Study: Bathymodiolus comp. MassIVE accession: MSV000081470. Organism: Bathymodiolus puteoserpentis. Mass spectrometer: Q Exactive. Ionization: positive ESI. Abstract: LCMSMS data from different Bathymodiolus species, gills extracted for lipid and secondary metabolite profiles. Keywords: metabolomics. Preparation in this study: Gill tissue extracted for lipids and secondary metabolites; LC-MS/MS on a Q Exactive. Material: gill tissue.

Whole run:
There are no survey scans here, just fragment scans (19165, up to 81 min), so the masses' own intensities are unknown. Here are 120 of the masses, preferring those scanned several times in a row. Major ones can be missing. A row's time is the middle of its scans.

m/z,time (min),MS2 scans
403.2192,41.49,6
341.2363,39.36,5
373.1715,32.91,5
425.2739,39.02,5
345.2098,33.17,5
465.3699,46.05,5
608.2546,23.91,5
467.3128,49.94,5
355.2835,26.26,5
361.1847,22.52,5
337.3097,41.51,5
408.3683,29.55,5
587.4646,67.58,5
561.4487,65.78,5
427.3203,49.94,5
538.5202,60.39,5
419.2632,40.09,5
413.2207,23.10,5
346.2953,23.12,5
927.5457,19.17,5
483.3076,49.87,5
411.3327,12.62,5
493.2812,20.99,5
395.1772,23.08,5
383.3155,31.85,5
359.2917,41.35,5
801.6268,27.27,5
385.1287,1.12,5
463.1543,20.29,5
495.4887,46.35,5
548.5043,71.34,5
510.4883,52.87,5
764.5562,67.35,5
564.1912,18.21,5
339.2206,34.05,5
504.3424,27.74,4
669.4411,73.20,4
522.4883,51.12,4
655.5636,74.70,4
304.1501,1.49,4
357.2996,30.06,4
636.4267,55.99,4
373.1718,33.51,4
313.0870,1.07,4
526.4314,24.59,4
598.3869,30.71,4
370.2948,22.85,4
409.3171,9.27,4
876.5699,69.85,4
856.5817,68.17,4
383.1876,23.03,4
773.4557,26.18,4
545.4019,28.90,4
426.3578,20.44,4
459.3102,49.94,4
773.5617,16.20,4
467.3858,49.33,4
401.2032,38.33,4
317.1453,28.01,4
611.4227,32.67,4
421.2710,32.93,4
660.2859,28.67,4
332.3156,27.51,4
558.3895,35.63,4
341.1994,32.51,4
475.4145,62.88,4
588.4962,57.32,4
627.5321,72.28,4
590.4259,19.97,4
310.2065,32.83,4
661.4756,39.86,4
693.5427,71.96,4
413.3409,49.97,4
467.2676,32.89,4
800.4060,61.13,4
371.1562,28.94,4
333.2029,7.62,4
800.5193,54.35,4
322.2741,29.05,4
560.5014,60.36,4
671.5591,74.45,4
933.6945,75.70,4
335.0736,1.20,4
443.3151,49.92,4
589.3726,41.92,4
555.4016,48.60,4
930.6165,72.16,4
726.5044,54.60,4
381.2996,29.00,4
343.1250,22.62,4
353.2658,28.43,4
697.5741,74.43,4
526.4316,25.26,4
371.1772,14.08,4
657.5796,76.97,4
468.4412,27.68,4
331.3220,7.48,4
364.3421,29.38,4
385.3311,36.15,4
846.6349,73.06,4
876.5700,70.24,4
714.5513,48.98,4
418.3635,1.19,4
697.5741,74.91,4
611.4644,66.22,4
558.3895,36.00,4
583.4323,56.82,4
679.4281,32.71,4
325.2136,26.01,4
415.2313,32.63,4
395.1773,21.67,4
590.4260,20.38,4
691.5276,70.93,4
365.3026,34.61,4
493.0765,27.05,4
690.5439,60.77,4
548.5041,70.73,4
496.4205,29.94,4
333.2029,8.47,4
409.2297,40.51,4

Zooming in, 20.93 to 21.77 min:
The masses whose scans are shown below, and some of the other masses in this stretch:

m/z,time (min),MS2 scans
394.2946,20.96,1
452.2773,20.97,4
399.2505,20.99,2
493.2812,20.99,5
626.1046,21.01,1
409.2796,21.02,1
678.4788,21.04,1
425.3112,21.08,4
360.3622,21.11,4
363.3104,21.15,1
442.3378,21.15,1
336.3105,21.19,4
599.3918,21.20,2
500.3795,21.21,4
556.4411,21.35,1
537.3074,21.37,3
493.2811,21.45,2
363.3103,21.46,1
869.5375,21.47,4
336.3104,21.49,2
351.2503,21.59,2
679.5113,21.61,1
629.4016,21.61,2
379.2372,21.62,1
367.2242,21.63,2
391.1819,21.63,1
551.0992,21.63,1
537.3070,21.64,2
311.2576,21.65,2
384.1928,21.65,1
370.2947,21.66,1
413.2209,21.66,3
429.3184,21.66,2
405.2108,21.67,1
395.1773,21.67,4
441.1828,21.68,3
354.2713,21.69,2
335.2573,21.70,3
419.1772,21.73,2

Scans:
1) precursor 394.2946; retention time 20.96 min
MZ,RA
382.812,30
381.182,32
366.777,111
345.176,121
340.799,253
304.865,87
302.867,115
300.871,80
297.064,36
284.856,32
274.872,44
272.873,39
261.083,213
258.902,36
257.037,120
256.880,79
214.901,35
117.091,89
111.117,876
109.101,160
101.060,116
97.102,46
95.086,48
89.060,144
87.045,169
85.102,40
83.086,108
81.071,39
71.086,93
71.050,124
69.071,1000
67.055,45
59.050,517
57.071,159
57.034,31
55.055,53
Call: Ion C23H40NO4+, likely [M+NH4]+ of C23H36O4; structure open. This scan alone may not settle the call.

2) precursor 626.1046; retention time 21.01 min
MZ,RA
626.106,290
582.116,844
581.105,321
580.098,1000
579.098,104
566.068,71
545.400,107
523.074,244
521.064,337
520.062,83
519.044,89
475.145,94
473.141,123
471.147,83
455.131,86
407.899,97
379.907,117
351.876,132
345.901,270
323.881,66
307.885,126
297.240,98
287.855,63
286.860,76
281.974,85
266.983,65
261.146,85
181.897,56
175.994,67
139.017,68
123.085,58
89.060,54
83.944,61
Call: Losses from the precursor: CO2 to 582.116. By mass alone: 89.060 C4H9O2+. No confident formula. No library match.

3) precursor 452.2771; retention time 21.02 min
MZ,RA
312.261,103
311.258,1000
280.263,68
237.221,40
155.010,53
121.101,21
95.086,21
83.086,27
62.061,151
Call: Lipid: LPE 16:1 (C21H42NO7P, [M+H]+).

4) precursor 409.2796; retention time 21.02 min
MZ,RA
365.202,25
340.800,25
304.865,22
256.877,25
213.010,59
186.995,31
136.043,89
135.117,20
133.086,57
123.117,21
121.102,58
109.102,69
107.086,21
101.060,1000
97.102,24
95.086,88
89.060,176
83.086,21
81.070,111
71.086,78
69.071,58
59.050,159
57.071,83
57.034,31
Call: Ion C20H41O8+, likely [M+H]+ of C20H40O8; structure open. Class: Carboxylic acids and derivatives.

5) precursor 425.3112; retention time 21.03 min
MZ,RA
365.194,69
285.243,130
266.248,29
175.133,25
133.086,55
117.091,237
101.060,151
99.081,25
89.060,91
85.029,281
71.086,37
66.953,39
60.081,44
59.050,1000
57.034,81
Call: [M+H]+ of C21H44O8: PPG (7), CC(O)COC(C)COC(C)COC(C)COC(C)COC(C)COC(C)CO, or an isomer much like it.
Ranked candidates for C21H44O8 [M+H]+: 0.36 PPG (7), CC(O)COC(C)COC(C)COC(C)COC(C)COC(C)COC(C)CO; 0.03 CC(O)COCC(C)OCC(C)OCC(C)OCC(C)OCC(C)OCC(C)O; 0.61 other

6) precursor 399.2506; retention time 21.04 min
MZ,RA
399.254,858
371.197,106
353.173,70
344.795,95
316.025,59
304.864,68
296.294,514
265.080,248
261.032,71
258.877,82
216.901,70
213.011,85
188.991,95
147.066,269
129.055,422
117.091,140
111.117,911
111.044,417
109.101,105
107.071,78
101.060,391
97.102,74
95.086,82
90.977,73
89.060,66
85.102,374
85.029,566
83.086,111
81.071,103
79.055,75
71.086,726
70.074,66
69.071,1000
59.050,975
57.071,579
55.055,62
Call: Appears at about the same time as scan 1, and the two masses fit one molecule, C23H36O4, as [M+NH4]+ there and [M+Na]+ here. Going by this scan only: Tentative composition C25H35O4+.

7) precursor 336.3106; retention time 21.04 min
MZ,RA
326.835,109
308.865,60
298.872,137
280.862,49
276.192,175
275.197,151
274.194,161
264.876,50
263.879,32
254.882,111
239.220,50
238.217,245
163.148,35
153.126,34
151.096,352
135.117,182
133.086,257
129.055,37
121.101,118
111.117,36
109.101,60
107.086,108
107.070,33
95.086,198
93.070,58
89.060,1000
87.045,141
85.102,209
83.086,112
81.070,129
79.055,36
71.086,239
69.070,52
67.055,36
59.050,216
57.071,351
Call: Ion formula C18H42NO4+; adduct and structure open. Class: Organooxygen compounds.

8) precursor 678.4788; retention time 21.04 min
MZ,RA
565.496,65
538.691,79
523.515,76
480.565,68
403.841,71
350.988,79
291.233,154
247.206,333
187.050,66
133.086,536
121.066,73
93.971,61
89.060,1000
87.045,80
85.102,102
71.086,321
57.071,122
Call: Ion C35H68NO11+, likely [M+NH4]+ of C35H64O11; structure open. Class: Phenol ethers.
Ranked candidates for C35H64O11 [M+NH4]+: 0.29 CCCCCCCCCc1ccc(OCCOCCOCCOCCOCCOCCOCCOCCOCCOCCO)cc1; 0.14 CCCCCCC(C)(C)c1ccc(OCCOCCOCCOCCOCCOCCOCCOCCOCCOCCO)cc1; 0.06 CC(C)C(C)CC(C)(C)c1ccc(OCCOCCOCCOCCOCCOCCOCCOCCOCCOCCO)cc1; 0.03 CC(C)CCCCCCc1ccc(OCCOCCOCCOCCOCCOCCOCCOCCOCCOCCO)cc1; 0.48 other

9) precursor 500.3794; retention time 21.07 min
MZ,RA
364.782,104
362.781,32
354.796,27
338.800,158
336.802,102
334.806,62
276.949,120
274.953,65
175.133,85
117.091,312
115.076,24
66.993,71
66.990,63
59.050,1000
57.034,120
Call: [M+NH4]+ of C24H50O9: PPG (8), CC(O)COC(C)COC(C)COC(C)COC(C)COC(C)COC(C)COC(C)CO, or an isomer much like it. Class: Organooxygen compounds.
Ranked candidates for C24H50O9 [M+NH4]+: 0.40 PPG (8), CC(O)COC(C)COC(C)COC(C)COC(C)COC(C)COC(C)COC(C)CO; 0.10 CC(O)COC(C)COC(C)COC(C)COCC(C)OCC(C)OCC(C)OCC(C)O; 0.50 other

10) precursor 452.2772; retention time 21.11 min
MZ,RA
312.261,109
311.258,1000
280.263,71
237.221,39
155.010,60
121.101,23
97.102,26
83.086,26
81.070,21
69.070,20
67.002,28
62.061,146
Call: Lipid: LPE 16:1 (C21H42NO7P, [M+H]+). Double-bond position and branching are not determined.

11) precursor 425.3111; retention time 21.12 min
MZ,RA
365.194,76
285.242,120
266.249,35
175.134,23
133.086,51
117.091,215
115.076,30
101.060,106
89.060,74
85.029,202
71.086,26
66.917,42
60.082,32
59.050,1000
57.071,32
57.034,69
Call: [M+H]+ of C21H44O8: PPG (7), CC(O)COC(C)COC(C)COC(C)COC(C)COC(C)COC(C)CO, or an isomer much like it. Class: Organooxygen compounds.
Ranked candidates for C21H44O8 [M+H]+: 0.36 PPG (7), CC(O)COC(C)COC(C)COC(C)COC(C)COC(C)COC(C)CO; 0.03 CC(O)COCC(C)OCC(C)OCC(C)OCC(C)OCC(C)OCC(C)O; 0.61 other

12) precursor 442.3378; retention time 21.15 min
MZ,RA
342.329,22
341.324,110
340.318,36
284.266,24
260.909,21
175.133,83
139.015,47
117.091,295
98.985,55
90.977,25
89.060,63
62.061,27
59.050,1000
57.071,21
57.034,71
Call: [M+NH4]+ of C21H44O8: PPG (7), CC(O)COC(C)COC(C)COC(C)COC(C)COC(C)COC(C)CO, or an isomer much like it.
Ranked candidates for C21H44O8 [M+NH4]+: 0.33 PPG (7), CC(O)COC(C)COC(C)COC(C)COC(C)COC(C)COC(C)CO; 0.06 CC(O)COCC(C)OCC(C)OCC(C)OCC(C)OCC(C)OCC(C)O; 0.61 other

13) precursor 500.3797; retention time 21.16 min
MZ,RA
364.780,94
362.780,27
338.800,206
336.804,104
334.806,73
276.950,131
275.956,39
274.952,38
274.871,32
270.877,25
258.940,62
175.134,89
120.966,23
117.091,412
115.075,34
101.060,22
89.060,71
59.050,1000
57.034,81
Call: [M+NH4]+ of C24H50O9: PPG (8), CC(O)COC(C)COC(C)COC(C)COC(C)COC(C)COC(C)COC(C)CO, or an isomer much like it. Class: Organooxygen compounds.
Ranked candidates for C24H50O9 [M+NH4]+: 0.40 PPG (8), CC(O)COC(C)COC(C)COC(C)COC(C)COC(C)COC(C)COC(C)CO; 0.10 CC(O)COC(C)COC(C)COC(C)COCC(C)OCC(C)OCC(C)OCC(C)O; 0.50 other

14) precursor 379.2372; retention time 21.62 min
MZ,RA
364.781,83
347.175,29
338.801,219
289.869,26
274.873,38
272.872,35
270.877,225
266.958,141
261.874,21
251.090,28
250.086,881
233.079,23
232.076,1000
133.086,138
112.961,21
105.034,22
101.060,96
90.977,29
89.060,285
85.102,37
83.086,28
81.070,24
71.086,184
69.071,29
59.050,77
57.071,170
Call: Tentatively Octocrylene, CCCCC(CC)COC(=O)C(C#N)=C(c1ccccc1)c1ccccc1 (C24H27NO2, [M+NH4]+). Much of the strong signal is not assigned to this ion.

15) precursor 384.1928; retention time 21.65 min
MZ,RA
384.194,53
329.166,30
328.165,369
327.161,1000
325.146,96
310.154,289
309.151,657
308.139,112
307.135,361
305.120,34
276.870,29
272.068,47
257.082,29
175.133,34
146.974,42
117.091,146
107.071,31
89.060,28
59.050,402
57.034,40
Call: Comes out with scan 14, and together they fit one molecule, C24H27NO2, as [M+NH4]+ there and [M+Na]+ here. Tentatively Octocrylene, CCCCC(CC)COC(=O)C(C#N)=C(c1ccccc1)c1ccccc1 (C24H27NO2, [M+Na]+). Class: Benzene and substituted derivatives. This ion alone may not settle the call.

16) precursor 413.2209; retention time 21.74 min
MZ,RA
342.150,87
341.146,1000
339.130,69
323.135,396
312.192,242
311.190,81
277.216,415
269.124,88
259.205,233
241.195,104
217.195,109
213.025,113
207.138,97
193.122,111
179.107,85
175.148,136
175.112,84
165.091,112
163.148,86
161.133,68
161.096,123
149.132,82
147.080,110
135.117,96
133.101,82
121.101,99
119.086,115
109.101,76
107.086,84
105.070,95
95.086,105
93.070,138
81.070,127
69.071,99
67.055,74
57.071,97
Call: By mass alone: 161.096 C11H13O+, 119.086 C9H11+, 95.086 C7H11+, 93.070 C7H9+, 81.070 C6H9+. No confident formula. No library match.

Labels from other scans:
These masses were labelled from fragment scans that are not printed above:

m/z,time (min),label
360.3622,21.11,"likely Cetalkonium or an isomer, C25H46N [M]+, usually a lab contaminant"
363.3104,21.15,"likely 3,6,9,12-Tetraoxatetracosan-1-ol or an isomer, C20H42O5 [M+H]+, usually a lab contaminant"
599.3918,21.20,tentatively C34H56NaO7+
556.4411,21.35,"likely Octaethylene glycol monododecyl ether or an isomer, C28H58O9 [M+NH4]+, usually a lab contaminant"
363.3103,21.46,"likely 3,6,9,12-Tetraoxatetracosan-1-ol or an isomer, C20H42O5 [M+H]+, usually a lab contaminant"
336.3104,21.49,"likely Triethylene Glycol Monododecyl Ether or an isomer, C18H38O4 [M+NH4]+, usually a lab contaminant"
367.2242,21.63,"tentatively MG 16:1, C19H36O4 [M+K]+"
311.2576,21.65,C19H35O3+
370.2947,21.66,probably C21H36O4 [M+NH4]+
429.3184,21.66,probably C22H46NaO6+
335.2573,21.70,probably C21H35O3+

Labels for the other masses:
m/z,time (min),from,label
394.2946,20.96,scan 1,probably C23H36O4 [M+NH4]+
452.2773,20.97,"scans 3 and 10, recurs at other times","LPE 16:1, C21H42NO7P [M+H]+ (perhaps background, or a peak's tail)"
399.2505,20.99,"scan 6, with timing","tentatively C25H35O4+, though it may just be [M+Na]+ of the molecule that gives 394.2946 (C23H36O4)"
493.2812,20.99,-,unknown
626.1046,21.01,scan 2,unknown
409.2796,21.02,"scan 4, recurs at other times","probably C20H40O8 [M+H]+ (perhaps background, or a peak's tail)"
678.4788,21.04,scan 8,probably C35H64O11 [M+NH4]+
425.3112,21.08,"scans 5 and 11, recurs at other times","PPG (7) or an isomer, C21H44O8 [M+H]+, usually a lab contaminant (perhaps background, or a peak's tail)"
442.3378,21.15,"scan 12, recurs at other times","PPG (7) or an isomer, C21H44O8 [M+NH4]+, usually a lab contaminant (perhaps background, or a peak's tail)"
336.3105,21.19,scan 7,C18H42NO4+
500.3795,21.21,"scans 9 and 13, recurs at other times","PPG (8) or an isomer, C24H50O9 [M+NH4]+, usually a lab contaminant (perhaps background, or a peak's tail)"
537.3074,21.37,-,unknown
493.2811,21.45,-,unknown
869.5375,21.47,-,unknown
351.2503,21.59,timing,probably [M+Na]+ of the molecule that gives 367.2242 (tentatively MG 16:1)
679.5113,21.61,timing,probably [2M+Na]+ of the molecule that gives 367.2242 (tentatively MG 16:1)
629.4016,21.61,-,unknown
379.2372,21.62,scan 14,"tentatively Octocrylene, C24H27NO2 [M+NH4]+ (the spectrum may be mixed), usually a lab contaminant"
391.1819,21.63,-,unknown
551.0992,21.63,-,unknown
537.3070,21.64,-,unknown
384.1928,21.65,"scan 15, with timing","probably [M+Na]+ of the molecule that gives 379.2372 (tentatively Octocrylene), usually a lab contaminant"
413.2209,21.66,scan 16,unknown
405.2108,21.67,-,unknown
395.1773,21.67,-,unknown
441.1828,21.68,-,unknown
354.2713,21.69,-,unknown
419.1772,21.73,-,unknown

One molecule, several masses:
- At 21.62 min, 2 masses probably come from one molecule, tentatively Octocrylene (C24H27NO2), usually a lab contaminant: 379.2372 [M+NH4]+ and 384.1928 [M+Na]+.
- At 21.63 min, 3 masses probably come from one molecule, tentatively MG 16:1 (C19H36O4): 367.2242 [M+K]+, 351.2503 [M+Na]+ and 679.5113 [2M+Na]+.